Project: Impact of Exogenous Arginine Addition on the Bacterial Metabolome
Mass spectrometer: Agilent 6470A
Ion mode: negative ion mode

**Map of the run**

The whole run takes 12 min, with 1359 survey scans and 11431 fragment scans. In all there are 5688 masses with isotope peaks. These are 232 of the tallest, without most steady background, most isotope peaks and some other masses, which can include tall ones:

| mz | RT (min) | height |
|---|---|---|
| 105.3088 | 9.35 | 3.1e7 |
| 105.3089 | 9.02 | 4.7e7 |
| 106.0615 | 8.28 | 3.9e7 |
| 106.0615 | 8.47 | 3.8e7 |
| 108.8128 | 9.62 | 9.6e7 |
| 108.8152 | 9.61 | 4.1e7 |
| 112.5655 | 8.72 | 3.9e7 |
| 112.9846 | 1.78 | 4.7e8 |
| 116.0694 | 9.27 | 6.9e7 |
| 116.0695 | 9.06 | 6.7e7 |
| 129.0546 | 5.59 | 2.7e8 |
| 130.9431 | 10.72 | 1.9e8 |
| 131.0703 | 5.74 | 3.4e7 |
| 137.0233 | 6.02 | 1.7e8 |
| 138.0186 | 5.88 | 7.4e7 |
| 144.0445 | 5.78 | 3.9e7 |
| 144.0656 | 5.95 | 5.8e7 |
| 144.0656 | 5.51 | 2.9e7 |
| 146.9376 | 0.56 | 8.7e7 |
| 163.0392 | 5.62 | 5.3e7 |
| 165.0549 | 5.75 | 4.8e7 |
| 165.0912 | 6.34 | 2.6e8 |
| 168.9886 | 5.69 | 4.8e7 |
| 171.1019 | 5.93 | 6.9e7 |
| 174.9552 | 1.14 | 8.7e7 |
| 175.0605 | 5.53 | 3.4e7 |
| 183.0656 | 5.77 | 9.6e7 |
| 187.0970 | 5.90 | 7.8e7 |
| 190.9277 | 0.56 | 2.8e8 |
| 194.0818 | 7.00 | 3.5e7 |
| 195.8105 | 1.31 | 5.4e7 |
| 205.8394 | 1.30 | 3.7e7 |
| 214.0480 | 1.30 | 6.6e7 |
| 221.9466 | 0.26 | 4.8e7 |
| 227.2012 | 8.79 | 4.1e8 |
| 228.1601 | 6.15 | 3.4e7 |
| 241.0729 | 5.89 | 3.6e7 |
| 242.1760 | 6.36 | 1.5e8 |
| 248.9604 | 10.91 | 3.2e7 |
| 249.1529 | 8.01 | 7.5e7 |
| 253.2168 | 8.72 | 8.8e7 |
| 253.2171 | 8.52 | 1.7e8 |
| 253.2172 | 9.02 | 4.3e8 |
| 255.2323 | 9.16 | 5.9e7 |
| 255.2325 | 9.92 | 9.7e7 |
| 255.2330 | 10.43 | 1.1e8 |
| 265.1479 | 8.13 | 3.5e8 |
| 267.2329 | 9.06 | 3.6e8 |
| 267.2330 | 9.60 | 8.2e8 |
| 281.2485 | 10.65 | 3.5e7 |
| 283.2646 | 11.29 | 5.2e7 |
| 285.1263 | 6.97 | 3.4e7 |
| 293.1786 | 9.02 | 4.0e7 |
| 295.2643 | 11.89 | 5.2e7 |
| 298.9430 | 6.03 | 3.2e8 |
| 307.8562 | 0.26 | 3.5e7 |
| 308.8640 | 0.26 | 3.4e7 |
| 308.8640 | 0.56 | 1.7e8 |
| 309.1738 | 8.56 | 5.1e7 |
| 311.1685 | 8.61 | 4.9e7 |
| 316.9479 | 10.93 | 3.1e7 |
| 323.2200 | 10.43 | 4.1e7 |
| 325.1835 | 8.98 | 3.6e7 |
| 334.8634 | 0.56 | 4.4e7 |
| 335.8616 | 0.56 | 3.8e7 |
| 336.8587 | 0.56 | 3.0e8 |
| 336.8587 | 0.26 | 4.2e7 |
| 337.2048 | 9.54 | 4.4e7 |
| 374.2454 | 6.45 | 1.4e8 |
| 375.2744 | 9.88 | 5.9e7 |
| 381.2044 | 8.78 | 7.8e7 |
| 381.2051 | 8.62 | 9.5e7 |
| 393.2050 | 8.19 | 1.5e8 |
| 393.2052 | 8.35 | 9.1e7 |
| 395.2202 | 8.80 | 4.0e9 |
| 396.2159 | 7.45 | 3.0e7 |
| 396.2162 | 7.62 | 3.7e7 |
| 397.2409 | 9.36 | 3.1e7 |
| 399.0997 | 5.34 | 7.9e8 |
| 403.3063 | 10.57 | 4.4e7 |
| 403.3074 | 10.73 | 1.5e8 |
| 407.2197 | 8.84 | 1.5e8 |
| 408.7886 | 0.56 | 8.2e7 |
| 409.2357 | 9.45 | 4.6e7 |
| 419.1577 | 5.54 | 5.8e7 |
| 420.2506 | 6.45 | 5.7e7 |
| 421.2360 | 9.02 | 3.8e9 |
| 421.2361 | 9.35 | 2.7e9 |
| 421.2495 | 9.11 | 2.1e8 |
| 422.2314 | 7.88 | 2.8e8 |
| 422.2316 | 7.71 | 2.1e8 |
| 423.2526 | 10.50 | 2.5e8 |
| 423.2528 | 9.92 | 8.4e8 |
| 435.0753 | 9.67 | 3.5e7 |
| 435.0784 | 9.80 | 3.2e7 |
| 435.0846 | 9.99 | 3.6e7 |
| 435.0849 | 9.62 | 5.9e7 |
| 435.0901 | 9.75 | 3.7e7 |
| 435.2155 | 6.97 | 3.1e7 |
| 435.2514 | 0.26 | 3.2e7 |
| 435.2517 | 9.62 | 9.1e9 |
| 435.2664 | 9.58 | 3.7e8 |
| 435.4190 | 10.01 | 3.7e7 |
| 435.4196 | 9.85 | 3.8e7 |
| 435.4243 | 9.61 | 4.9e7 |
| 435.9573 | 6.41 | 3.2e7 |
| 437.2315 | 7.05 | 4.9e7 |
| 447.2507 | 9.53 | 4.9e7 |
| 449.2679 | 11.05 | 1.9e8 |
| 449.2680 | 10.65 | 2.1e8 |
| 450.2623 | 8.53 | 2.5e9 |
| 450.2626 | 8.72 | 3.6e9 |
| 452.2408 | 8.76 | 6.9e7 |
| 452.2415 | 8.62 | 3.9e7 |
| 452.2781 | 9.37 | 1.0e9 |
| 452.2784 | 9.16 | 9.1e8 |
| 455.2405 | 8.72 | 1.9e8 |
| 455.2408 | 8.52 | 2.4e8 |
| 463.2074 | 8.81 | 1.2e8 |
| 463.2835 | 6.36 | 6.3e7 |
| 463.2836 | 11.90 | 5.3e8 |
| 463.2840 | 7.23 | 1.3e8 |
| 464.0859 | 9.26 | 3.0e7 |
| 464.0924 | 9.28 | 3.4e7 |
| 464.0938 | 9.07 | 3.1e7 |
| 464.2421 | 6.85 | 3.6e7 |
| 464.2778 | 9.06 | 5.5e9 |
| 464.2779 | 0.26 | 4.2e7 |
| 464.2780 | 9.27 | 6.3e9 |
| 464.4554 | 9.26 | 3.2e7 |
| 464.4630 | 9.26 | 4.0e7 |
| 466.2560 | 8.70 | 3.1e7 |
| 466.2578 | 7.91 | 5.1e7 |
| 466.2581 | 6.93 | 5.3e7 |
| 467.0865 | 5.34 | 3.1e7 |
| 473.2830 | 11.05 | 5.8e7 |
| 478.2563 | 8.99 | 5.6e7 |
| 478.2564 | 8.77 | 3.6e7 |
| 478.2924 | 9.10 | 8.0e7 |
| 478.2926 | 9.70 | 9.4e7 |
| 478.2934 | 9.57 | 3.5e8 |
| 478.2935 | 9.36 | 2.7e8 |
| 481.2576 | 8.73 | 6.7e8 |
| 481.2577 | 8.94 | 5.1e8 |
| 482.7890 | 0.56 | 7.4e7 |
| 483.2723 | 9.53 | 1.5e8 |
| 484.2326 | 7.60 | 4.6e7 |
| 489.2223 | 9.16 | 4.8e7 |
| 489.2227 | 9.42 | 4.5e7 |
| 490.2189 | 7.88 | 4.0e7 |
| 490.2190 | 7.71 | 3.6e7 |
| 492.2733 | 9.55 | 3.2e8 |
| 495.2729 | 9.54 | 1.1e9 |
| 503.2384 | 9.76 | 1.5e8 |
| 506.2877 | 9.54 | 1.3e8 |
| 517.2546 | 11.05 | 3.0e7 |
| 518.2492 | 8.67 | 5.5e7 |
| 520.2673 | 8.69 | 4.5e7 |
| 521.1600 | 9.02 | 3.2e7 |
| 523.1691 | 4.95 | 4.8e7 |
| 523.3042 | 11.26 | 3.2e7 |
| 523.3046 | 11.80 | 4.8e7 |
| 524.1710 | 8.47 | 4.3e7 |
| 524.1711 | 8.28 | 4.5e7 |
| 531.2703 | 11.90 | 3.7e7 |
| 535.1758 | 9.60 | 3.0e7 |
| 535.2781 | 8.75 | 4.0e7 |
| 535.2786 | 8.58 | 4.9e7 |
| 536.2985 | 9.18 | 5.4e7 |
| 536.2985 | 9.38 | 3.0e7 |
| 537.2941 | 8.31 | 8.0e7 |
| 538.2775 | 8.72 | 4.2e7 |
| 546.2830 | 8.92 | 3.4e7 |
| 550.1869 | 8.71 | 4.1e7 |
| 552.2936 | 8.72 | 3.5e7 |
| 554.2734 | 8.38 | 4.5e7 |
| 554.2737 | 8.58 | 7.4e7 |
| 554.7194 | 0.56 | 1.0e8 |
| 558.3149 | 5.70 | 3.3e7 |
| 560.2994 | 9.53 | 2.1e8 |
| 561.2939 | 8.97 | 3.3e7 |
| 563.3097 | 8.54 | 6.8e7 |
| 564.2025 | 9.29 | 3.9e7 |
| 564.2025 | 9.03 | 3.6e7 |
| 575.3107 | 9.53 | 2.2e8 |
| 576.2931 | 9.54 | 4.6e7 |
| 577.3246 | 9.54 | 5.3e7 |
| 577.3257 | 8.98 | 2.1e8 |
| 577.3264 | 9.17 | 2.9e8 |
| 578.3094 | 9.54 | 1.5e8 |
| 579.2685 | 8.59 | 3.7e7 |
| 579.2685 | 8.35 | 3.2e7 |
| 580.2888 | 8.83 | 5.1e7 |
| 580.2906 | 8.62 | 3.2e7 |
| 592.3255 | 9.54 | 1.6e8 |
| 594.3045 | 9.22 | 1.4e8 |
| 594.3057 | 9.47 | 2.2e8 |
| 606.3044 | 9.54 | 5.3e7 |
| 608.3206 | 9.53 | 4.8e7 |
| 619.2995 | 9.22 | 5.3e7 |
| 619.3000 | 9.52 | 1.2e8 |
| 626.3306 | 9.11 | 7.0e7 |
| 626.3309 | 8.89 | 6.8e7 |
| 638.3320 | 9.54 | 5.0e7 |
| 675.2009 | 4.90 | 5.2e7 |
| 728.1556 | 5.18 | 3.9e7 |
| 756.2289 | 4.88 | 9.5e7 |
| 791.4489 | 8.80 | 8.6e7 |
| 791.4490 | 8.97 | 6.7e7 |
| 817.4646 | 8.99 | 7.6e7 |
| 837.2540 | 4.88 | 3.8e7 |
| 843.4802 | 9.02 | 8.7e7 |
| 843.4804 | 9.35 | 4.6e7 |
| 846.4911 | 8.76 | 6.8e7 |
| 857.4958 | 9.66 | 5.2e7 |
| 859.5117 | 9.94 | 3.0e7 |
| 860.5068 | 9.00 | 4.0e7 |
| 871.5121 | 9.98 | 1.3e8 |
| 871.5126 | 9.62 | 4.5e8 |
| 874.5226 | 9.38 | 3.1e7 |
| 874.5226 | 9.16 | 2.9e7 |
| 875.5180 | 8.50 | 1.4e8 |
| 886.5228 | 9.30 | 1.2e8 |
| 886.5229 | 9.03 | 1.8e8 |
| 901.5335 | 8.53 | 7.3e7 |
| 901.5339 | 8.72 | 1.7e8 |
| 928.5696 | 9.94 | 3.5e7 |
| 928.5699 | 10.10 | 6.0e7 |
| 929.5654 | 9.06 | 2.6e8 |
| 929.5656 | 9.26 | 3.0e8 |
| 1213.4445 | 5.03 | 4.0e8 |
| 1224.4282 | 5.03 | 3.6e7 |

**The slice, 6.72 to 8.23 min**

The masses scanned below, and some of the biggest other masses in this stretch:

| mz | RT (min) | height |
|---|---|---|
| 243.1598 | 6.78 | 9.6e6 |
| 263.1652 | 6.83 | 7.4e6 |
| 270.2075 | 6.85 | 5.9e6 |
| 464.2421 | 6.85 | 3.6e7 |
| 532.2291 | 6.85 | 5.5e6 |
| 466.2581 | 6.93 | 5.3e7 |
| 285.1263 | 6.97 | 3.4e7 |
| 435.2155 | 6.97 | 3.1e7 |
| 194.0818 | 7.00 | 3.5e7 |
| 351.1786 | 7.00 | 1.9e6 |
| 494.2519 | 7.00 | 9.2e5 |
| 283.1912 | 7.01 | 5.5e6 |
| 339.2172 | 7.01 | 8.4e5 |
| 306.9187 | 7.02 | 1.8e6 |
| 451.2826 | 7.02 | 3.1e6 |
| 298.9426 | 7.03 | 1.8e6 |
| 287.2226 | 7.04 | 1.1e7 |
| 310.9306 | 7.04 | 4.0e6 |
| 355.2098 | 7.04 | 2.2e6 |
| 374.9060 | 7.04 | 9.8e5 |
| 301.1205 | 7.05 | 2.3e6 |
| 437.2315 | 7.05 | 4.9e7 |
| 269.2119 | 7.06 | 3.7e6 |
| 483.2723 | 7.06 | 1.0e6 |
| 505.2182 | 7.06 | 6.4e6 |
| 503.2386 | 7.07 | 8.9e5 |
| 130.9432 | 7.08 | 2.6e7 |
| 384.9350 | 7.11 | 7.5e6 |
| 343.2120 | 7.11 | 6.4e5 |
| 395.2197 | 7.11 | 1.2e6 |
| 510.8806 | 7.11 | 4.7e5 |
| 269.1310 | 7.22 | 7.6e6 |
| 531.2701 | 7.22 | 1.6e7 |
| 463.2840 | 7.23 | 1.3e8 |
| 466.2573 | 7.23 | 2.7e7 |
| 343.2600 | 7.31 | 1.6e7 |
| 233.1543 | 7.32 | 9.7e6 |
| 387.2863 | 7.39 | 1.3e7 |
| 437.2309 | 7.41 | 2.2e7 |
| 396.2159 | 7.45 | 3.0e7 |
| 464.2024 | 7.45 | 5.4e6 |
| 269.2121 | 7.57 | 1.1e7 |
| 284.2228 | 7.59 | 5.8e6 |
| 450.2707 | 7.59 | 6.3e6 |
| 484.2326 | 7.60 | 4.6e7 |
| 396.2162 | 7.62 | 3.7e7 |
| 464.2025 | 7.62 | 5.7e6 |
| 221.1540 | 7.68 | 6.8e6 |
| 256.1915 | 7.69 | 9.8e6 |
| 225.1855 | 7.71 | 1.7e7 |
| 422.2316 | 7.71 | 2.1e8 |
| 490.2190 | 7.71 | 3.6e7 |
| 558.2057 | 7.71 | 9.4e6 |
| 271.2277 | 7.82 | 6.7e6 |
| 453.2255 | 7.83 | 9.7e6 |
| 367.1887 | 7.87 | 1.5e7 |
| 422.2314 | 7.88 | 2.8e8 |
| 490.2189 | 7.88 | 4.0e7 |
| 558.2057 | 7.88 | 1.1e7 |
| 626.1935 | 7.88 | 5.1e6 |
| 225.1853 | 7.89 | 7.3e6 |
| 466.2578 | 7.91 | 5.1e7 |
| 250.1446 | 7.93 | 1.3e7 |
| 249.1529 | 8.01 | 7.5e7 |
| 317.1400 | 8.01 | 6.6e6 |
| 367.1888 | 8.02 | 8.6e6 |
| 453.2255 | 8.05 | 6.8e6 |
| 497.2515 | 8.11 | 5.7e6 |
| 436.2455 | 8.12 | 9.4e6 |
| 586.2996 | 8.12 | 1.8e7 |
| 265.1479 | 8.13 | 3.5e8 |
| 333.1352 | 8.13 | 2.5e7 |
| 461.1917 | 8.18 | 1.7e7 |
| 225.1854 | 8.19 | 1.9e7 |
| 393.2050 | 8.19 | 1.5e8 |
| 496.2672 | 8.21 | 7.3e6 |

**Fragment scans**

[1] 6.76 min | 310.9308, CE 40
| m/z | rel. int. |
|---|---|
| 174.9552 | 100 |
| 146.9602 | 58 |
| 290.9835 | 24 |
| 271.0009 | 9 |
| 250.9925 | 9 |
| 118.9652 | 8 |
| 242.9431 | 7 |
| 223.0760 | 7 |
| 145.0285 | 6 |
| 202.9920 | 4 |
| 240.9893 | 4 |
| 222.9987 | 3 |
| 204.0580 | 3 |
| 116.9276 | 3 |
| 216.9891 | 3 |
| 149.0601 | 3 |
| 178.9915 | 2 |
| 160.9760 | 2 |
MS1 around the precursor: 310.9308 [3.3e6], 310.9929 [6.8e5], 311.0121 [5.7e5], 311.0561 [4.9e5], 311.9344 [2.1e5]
Likely inorganic or metal-containing ion. This scan alone may not settle the call.

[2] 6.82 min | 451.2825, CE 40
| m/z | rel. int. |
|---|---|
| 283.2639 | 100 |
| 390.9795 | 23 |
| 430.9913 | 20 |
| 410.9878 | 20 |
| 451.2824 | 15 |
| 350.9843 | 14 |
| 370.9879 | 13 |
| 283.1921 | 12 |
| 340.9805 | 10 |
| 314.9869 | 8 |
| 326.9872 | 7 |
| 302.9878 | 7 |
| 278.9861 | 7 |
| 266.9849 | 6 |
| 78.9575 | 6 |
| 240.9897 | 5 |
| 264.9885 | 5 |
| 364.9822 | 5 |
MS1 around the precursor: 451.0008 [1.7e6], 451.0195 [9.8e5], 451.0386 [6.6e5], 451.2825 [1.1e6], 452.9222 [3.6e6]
C22H44O7P-; most likely C22H45O7P as [M-H]-. No structure assigned. The spectrum may be mixed.

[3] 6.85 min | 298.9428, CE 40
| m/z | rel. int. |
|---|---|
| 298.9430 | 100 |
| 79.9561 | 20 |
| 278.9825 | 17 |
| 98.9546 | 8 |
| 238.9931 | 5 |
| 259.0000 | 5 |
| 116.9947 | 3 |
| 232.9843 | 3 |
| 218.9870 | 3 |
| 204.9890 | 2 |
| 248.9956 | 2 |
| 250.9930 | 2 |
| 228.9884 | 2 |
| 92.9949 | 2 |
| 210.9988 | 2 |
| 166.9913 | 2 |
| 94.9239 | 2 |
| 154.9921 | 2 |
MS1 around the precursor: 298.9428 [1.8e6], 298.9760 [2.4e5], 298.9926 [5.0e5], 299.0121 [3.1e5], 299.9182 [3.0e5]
Likely inorganic or metal-containing ion. This scan alone may not settle the call.

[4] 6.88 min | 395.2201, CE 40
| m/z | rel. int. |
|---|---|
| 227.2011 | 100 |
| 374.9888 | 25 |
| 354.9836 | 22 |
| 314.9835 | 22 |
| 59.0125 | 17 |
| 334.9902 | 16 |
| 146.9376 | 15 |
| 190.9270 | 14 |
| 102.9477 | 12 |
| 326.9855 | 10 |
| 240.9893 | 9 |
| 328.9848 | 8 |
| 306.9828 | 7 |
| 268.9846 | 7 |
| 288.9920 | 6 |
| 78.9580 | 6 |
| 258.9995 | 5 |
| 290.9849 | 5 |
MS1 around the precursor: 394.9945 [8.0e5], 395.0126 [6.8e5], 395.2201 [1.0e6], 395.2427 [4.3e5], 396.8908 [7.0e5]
C18H36O7P-; most likely C18H37O7P as [M-H]-. No structure assigned. The spectrum may be mixed.

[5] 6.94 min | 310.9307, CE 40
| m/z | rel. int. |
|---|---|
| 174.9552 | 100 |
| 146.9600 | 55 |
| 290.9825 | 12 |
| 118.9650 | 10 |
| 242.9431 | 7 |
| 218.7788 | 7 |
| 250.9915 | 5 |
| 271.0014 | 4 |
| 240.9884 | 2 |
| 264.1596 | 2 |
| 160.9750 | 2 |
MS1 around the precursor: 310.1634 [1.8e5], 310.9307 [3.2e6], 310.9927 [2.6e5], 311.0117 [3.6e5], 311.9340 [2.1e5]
Likely inorganic or metal-containing ion. This scan alone may not settle the call.

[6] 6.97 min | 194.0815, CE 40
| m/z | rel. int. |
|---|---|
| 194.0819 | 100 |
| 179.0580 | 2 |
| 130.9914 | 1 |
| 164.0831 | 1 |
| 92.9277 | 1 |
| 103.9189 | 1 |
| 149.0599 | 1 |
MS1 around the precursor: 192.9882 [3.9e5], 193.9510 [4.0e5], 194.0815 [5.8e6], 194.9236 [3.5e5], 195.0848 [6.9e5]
C10H12NO3-; most likely C10H13NO3 as [M-H]-. No structure assigned.

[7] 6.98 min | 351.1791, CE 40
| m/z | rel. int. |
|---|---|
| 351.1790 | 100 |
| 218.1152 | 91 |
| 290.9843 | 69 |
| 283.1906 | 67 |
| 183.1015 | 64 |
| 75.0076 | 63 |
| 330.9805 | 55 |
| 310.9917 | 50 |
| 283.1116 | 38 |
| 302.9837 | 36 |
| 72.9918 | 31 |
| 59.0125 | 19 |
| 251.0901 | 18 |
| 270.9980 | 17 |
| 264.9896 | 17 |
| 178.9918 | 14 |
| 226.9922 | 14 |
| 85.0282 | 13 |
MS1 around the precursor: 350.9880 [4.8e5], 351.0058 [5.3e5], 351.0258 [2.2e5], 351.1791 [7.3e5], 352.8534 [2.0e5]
C17H28NaO6-; most likely C16H28O4 as [M-H+HCOONa]-. No structure assigned. Another ion of the same compound would help confirm this. The spectrum may be mixed.
Assigned peaks: 59.0125 = C2H3O2-; 72.9918 = C2HO3-; 75.0076 = C2H3O3-; 85.0282 = C4H5O2-; 183.1015 = C10H15O3-; 251.0901 = C11H16NaO5-; 283.1906 = C16H27O4- loss of CHNaO2; 351.1790 = C17H28NaO6- (precursor)

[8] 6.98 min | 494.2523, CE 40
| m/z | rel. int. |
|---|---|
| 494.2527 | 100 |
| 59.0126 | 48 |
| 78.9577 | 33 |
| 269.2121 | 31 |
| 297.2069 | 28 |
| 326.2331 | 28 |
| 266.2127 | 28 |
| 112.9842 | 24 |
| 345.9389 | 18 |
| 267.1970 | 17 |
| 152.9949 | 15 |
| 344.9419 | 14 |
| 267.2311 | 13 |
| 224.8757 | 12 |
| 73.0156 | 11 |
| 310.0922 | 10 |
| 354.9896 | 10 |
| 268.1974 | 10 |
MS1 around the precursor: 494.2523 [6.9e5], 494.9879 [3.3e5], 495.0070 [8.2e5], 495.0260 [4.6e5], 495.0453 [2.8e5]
Tentative composition C22H41NO9P-. The call may need more than this one scan. The spectrum may be mixed.
Assigned peaks: 59.0126 = C2H3O2-; 78.9577 = O3P-; 152.9949 = C3H6O5P-; 267.1970 = C19H25N-•; 267.2311 = C17H31O2-; 269.2121 = C16H29O3-; 297.2069 = C17H29O4-; 326.2331 = C18H32NO4-; 494.2527 = C22H41NO9P- (precursor)

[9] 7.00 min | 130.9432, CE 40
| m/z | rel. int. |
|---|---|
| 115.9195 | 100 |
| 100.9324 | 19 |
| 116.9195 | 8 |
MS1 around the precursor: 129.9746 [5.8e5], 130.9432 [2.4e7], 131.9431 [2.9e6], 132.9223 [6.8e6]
Likely inorganic or metal-containing ion.

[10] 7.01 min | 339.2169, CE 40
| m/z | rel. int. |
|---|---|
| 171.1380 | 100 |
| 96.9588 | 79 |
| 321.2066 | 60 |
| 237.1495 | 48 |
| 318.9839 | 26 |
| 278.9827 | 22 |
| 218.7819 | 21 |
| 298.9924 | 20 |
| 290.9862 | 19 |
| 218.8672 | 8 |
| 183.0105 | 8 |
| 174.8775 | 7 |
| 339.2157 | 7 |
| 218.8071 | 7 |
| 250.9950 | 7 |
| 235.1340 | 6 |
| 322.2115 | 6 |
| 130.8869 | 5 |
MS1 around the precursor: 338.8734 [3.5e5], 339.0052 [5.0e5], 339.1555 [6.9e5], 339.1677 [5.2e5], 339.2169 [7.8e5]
Tentative composition C19H31O5-. The spectrum may be mixed.
Assigned peaks: 171.1380 = C10H19O2-; 237.1495 = C14H21O3-; 321.2066 = C19H29O4- loss of H2O; 339.2157 = C19H31O5- (precursor)

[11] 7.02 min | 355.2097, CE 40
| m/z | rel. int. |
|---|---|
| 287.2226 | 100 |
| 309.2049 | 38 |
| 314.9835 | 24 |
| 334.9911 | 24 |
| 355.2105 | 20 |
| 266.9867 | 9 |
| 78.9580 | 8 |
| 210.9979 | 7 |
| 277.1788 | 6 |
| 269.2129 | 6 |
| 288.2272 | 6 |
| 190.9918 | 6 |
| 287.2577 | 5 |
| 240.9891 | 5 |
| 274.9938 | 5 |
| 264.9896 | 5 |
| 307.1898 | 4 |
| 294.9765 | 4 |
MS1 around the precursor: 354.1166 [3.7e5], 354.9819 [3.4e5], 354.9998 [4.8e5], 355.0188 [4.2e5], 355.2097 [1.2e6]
Ion formula C17H32NaO6-; adduct and structure open. Likely class: Fatty Acyls. Another ion of the same compound would help confirm this.
Assigned peaks: 277.1788 = C17H25O3-; 287.2226 = C16H31O4- loss of CHNaO2; 355.2105 = C17H32NaO6- (precursor)

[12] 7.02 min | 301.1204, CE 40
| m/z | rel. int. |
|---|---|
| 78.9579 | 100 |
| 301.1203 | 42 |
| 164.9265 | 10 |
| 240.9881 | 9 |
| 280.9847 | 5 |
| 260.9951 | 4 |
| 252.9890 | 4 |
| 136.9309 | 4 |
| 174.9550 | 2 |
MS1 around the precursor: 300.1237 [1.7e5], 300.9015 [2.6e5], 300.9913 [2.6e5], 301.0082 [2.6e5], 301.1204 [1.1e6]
C14H22O5P-; most likely C14H23O5P as [M-H]-. No structure assigned.
Assigned peaks: 78.9579 = O3P-; 301.1203 = C14H22O5P- (precursor)

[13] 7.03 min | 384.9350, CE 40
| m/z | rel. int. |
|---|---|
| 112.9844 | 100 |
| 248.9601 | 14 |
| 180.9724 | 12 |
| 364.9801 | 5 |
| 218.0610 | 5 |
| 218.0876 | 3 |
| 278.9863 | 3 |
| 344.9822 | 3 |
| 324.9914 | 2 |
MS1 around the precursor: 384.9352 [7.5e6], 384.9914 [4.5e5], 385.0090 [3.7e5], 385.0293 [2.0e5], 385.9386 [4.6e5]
Likely salt cluster ion: C6O6F9Na2-.

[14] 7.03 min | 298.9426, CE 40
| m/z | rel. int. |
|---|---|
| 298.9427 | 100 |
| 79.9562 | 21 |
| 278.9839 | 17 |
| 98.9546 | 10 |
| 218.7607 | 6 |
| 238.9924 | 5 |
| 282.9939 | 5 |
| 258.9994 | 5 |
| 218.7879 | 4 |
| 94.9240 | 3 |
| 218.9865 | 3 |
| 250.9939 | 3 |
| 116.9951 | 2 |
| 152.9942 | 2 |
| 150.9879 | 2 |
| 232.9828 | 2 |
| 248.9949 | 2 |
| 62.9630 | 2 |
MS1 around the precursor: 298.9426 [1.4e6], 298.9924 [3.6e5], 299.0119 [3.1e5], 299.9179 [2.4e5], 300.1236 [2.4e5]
Likely inorganic or metal-containing ion. This scan alone may not settle the call.

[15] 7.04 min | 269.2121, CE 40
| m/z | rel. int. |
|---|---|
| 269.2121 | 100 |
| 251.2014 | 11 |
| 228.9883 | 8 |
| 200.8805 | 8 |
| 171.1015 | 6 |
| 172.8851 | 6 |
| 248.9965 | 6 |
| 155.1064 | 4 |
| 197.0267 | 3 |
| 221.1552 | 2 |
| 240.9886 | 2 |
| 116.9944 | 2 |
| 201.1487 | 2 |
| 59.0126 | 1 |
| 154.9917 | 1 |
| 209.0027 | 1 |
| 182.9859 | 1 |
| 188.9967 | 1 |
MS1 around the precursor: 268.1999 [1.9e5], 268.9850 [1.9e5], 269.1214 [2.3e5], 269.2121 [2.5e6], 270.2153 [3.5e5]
Probably FA 16:1;O, C16H30O3, as [M-H]-.

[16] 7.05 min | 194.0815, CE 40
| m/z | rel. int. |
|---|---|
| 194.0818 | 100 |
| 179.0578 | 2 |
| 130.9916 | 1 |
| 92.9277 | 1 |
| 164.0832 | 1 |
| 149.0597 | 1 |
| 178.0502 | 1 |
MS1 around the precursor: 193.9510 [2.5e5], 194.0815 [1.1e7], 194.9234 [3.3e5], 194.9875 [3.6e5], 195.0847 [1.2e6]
C10H12NO3-; most likely C10H13NO3 as [M-H]-. No structure assigned.
Chance of each structure for C10H13NO3 [M-H]-: 2-tert-butyl-4-nitrophenol, CC(C)(C)c1cc([N+](=O)[O-])ccc1O (15%); something else (85%)
Assigned peaks: 149.0597 = C9H9O2- loss of CH3NO; 178.0502 = C9H8NO3- loss of CH4; 179.0578 = C9H9NO3-•; 194.0818 = C10H12NO3- (precursor)

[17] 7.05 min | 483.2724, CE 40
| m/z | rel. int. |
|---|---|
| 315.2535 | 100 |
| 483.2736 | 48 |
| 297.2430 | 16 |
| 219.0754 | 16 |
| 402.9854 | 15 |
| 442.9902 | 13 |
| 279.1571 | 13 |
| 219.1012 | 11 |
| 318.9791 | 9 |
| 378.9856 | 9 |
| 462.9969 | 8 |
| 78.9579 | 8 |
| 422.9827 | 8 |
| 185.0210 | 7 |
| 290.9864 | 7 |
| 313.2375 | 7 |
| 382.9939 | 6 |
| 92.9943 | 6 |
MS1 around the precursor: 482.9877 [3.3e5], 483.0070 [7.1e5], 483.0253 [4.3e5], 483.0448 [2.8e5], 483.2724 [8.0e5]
Tentative composition C22H44O9P-. The spectrum may be mixed.
Assigned peaks: 78.9579 = O3P-; 185.0210 = C4H10O6P-; 219.1012 = C13H15O3-; 297.2430 = C18H33O3-; 313.2375 = C18H33O4-; 315.2535 = C18H35O4-; 483.2736 = C22H44O9P- (precursor)

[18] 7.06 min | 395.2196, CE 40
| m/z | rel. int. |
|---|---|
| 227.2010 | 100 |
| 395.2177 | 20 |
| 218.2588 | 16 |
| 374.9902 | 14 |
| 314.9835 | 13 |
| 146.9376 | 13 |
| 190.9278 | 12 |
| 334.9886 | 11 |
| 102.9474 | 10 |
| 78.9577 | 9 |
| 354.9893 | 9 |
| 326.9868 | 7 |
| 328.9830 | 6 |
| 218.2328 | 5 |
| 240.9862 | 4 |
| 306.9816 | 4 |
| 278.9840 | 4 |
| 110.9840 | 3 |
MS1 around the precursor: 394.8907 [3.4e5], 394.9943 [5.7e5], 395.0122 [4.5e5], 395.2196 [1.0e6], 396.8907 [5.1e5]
C18H36O7P-; most likely C18H37O7P as [M-H]-. No structure assigned. Likely class: Glycerophospholipids.
Chance of each structure for C18H37O7P [M-H]-: (2-methoxy-3-phosphonooxypropyl) tetradecanoate, CCCCCCCCCCCCCC(=O)OCC(COP(=O)(O)O)OC (11%); CCCCCCCCCCCCCC(=O)OCC(O)COP(=O)(O)OC (in silico) (9%); CCCCCCCCCCCCCC(=O)OC(CO)COP(=O)(O)OC (in silico) (3%); something else (77%)
Assigned peaks: 78.9577 = O3P-; 227.2010 = C14H27O2-; 395.2177 = C18H36O7P- (precursor)

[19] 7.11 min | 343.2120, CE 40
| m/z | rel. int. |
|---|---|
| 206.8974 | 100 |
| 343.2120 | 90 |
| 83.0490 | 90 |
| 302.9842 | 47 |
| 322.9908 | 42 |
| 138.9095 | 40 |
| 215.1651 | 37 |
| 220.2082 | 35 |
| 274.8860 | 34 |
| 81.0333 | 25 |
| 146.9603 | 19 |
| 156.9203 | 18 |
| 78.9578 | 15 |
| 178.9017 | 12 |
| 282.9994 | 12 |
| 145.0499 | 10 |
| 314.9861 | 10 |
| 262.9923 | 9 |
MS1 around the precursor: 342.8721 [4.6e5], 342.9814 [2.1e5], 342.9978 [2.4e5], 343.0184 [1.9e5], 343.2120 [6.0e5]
Tentative composition C18H31O6-. Some main peaks are unassigned, so the spectrum may be mixed. The spectrum may be mixed.

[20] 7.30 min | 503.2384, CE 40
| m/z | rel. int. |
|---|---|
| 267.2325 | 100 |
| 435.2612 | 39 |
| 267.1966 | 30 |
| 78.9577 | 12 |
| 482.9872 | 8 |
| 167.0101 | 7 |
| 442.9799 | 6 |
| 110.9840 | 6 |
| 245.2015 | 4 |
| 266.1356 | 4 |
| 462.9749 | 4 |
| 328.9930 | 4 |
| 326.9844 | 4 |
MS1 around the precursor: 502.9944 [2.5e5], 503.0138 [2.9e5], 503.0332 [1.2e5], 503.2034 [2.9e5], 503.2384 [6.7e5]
Probably LPA 18:1, C21H41O7P, as [M-H+HCOONa]-. Another ion of the same compound would help confirm this. The spectrum may be mixed.
Assigned peaks: 78.9577 = O3P-; 267.1966 = C16H27O3-; 267.2325 = C17H31O2-

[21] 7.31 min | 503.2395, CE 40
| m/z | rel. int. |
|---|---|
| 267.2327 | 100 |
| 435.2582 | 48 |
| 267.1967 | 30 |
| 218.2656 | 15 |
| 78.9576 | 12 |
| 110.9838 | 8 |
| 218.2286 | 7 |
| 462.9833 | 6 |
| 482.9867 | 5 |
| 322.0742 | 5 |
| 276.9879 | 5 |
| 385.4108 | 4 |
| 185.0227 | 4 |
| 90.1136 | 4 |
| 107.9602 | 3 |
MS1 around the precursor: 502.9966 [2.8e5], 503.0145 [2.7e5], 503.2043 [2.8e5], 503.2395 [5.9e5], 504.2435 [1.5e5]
Probably LPA 18:1, C21H41O7P, as [M-H+HCOONa]-. Another ion of the same compound would help confirm this. The spectrum may be mixed.
Assigned peaks: 78.9576 = O3P-; 267.2327 = C17H31O2-

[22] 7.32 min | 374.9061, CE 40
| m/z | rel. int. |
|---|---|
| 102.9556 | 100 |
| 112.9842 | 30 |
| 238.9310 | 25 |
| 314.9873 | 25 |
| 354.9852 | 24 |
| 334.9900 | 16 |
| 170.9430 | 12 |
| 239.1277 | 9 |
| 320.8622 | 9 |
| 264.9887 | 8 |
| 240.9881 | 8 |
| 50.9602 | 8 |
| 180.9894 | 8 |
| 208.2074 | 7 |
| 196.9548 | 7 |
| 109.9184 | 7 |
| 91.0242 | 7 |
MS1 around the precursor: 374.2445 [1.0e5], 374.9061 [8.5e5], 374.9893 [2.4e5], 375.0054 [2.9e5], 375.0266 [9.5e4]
Likely inorganic or metal-containing ion.

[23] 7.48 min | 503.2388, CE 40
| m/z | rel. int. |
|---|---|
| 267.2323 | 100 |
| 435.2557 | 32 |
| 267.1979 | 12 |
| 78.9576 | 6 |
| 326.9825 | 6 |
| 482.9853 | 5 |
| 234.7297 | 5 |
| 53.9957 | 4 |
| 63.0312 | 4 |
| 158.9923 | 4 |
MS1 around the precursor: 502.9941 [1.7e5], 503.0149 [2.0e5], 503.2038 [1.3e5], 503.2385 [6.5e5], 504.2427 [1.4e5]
Probably LPA 18:1, C21H41O7P, as [M-H+HCOONa]-. Another ion of the same compound would help confirm this.
Assigned peaks: 78.9576 = O3P-; 267.2323 = C17H31O2-

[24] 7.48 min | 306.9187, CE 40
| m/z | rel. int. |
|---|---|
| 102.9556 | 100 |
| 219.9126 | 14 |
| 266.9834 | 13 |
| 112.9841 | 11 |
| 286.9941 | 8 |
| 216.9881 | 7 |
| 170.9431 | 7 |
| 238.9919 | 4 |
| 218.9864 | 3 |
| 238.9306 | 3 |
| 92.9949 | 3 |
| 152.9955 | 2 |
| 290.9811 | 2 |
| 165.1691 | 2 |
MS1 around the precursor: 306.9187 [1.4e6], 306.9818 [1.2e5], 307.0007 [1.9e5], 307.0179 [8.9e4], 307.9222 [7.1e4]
Likely inorganic or metal-containing ion.

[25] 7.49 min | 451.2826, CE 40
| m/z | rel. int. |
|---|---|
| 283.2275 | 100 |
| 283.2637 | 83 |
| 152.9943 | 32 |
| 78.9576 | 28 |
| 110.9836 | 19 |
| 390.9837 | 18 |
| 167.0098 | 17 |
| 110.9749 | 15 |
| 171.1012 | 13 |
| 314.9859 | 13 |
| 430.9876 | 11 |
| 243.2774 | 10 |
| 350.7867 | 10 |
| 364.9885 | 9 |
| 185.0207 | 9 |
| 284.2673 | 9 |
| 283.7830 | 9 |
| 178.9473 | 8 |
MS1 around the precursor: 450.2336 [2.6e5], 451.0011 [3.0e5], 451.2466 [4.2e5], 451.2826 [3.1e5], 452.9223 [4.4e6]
C22H44O7P-; most likely C22H45O7P as [M-H]-. No structure assigned. The spectrum may be mixed.
Chance of each structure for C22H45O7P [M-H]-: CCCCCCCCCCCCCCCCCC(=O)OCC(O)COP(=O)(O)OC (34%); (2-methoxy-3-phosphonooxypropyl) octadecanoate, CCCCCCCCCCCCCCCCCC(=O)OCC(COP(=O)(O)O)OC (6%); something else (60%)
Assigned peaks: 78.9576 = O3P-; 110.9836 = CH4O4P-; 152.9943 = C3H6O5P-; 167.0098 = C4H8O5P-; 171.1012 = C9H15O3-; 185.0207 = C4H10O6P-; 283.2275 = C17H31O3-; 283.2637 = C18H35O2-

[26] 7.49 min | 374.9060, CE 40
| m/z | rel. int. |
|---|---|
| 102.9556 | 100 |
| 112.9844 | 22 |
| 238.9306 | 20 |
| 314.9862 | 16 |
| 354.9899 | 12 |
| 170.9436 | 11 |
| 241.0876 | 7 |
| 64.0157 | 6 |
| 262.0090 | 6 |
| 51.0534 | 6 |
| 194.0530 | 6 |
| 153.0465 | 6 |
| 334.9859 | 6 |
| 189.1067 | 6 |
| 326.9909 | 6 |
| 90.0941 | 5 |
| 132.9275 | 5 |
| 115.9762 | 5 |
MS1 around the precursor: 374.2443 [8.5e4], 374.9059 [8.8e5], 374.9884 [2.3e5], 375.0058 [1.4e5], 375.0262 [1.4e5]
Likely inorganic or metal-containing ion. This scan alone may not settle the call.

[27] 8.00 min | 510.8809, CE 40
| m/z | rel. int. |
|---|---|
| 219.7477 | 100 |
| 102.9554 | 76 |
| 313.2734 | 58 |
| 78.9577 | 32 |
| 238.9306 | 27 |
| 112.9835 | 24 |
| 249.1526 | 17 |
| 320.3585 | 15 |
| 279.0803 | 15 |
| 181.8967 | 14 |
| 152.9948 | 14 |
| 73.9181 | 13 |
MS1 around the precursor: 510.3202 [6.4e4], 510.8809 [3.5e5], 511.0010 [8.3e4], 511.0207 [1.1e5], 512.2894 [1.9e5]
Likely inorganic or metal-containing ion. The spectrum may be mixed.

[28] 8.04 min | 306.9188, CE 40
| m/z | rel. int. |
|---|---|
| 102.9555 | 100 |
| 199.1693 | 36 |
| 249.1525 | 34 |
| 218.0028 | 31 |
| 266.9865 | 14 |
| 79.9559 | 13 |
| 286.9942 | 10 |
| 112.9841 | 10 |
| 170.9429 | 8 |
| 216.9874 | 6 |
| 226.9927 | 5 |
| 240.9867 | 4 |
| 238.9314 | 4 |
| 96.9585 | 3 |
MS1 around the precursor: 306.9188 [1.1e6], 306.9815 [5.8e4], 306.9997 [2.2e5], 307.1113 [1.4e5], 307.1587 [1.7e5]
Likely inorganic or metal-containing ion. This scan alone may not settle the call.

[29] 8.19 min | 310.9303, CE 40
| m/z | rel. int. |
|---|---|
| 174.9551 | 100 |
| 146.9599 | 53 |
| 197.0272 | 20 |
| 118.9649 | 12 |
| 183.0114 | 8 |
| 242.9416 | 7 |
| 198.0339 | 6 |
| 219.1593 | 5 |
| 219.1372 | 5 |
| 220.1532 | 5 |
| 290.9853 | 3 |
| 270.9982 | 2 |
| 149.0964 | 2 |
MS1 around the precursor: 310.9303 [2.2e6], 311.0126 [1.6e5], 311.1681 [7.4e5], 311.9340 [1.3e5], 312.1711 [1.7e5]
Likely inorganic or metal-containing ion.

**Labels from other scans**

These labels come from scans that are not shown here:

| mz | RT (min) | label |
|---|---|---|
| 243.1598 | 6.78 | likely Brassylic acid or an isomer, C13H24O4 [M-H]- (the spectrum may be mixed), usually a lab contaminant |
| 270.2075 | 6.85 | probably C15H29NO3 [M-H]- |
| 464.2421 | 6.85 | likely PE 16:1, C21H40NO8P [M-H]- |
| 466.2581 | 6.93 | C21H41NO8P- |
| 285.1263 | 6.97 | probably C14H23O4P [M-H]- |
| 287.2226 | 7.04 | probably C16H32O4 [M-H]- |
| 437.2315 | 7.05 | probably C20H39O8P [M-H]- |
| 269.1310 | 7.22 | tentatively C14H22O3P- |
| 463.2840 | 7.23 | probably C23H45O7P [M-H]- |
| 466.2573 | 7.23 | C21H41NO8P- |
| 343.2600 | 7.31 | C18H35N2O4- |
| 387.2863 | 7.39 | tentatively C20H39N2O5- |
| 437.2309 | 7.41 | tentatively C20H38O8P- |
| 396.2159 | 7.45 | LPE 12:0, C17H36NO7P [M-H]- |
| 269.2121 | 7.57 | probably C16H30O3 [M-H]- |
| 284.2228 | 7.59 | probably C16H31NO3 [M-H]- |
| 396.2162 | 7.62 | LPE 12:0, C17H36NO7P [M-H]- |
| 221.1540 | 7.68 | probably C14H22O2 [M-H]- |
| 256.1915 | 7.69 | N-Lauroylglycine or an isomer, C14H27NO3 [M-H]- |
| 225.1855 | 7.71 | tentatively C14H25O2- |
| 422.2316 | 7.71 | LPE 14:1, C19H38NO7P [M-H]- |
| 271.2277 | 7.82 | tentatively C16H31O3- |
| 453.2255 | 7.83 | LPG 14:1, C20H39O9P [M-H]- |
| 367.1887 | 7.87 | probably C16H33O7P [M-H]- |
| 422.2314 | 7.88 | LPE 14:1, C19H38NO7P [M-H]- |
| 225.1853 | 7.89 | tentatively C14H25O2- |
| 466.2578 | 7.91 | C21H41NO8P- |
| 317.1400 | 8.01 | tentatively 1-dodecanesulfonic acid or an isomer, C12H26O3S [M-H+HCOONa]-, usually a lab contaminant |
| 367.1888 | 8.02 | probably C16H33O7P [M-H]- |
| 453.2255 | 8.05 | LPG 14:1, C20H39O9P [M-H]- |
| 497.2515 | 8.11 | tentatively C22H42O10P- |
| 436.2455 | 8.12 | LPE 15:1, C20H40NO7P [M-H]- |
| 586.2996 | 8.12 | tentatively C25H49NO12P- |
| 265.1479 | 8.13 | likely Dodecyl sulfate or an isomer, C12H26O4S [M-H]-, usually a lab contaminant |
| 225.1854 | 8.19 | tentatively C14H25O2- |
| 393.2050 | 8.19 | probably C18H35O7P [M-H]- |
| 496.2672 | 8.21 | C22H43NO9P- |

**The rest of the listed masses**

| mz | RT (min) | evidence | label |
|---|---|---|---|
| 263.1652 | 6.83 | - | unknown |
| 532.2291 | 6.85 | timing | probably [M-H+HCOONa]- of the molecule that gives 464.2421 (likely PE 16:1) |
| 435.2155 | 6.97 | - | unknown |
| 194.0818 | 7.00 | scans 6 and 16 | probably C10H13NO3 [M-H]- |
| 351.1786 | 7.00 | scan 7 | probably C16H28O4 [M-H+HCOONa]- (the spectrum may be mixed) |
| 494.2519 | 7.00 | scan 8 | tentatively C22H41NO9P- (the spectrum may be mixed) |
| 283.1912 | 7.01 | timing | probably [M-H]- of the molecule that gives 351.1786 (C16H28O4) |
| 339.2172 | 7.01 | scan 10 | tentatively C19H31O5- (the spectrum may be mixed) |
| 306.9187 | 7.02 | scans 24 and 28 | probably an inorganic or metal-containing ion |
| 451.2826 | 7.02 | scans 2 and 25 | probably C22H45O7P [M-H]- (the spectrum may be mixed) |
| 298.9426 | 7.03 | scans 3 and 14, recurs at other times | probably an inorganic or metal-containing ion (perhaps background, or a peak's tail) |
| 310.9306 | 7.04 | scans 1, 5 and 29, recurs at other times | probably an inorganic or metal-containing ion (perhaps background, or a peak's tail) |
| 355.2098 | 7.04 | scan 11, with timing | probably [M-H+HCOONa]- of the molecule that gives 287.2226 (C16H32O4) |
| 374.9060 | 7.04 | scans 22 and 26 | probably an inorganic or metal-containing ion |
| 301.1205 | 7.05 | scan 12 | probably C14H23O5P [M-H]- |
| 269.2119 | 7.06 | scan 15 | likely FA 16:1;O, C16H30O3 [M-H]- |
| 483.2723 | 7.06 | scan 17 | tentatively C22H44O9P- (the spectrum may be mixed) |
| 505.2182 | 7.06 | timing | probably [M-H+HCOONa]- of the molecule that gives 437.2315 (C20H39O8P) |
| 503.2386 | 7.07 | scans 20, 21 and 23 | likely LPA 18:1, C21H41O7P [M-H+HCOONa]- (the spectrum may be mixed) |
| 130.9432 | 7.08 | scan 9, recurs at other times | probably an inorganic or metal-containing ion (perhaps background, or a peak's tail) |
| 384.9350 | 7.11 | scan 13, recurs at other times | probably a salt cluster ion (perhaps background, or a peak's tail) |
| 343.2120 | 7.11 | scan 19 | tentatively C18H31O6- (the spectrum may be mixed) |
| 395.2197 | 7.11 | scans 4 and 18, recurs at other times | probably C18H37O7P [M-H]- (the spectrum may be mixed) (perhaps background, or a peak's tail) |
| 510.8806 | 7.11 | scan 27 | probably an inorganic or metal-containing ion |
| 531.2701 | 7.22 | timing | probably [M-H+HCOONa]- of the molecule that gives 463.2840 (C23H45O7P) |
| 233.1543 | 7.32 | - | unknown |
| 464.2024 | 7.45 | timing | probably [M-H+HCOONa]- of the molecule that gives 396.2159 (LPE 12:0) |
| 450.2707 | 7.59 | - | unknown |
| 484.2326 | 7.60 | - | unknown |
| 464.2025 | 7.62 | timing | probably [M-H+HCOONa]- of the molecule that gives 396.2162 (LPE 12:0) |
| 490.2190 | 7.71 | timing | probably [M-H+HCOONa]- of the molecule that gives 422.2316 (LPE 14:1) |
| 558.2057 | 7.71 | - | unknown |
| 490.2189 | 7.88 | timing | probably [M-H+HCOONa]- of the molecule that gives 422.2314 (LPE 14:1) |
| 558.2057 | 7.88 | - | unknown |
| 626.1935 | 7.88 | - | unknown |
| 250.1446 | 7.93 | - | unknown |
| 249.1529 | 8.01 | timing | probably [M-H]- of the molecule that gives 317.1400 (tentatively 1-dodecanesulfonic acid or an isomer), usually a lab contaminant |
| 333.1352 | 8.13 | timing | probably [M-H+HCOONa]- of the molecule that gives 265.1479 (likely Dodecyl sulfate or an isomer), usually a lab contaminant |
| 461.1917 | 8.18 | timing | probably [M-H+HCOONa]- of the molecule that gives 393.2050 (C18H35O7P) |

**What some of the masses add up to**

- At 6.85 min, 2 masses probably come from one molecule, likely PE 16:1 (C21H40NO8P): 464.2421 [M-H]- and 532.2291 [M-H+HCOONa]-.
- At 7.00 min, 2 masses probably come from one molecule, C16H28O4: 351.1786 [M-H+HCOONa]- and 283.1912 [M-H]-.
- At 7.04 min, 2 masses probably come from one molecule, C16H32O4: 287.2226 [M-H]- and 355.2098 [M-H+HCOONa]-.
- At 7.05 min, 2 masses probably come from one molecule, C20H39O8P: 437.2315 [M-H]- and 505.2182 [M-H+HCOONa]-.
- At 7.23 min, 2 masses probably come from one molecule, C23H45O7P: 463.2840 [M-H]- and 531.2701 [M-H+HCOONa]-.
- At 7.45 min, 2 masses probably come from one molecule, LPE 12:0 (C17H36NO7P): 396.2159 [M-H]- and 464.2024 [M-H+HCOONa]-.
- At 7.62 min, 2 masses probably come from one molecule, LPE 12:0 (C17H36NO7P): 396.2162 [M-H]- and 464.2025 [M-H+HCOONa]-.
- At 7.71 min, 2 masses probably come from one molecule, LPE 14:1 (C19H38NO7P): 422.2316 [M-H]- and 490.2190 [M-H+HCOONa]-.
- At 7.88 min, 2 masses probably come from one molecule, LPE 14:1 (C19H38NO7P): 422.2314 [M-H]- and 490.2189 [M-H+HCOONa]-.
- At 8.01 min, 2 masses probably come from one molecule, tentatively 1-dodecanesulfonic acid or an isomer (C12H26O3S), usually a lab contaminant: 317.1400 [M-H+HCOONa]- and 249.1529 [M-H]-.
- At 8.13 min, 2 masses probably come from one molecule, likely Dodecyl sulfate or an isomer (C12H26O4S), usually a lab contaminant: 265.1479 [M-H]- and 333.1352 [M-H+HCOONa]-.
- At 8.19 min, 2 masses probably come from one molecule, C18H35O7P: 393.2050 [M-H]- and 461.1917 [M-H+HCOONa]-.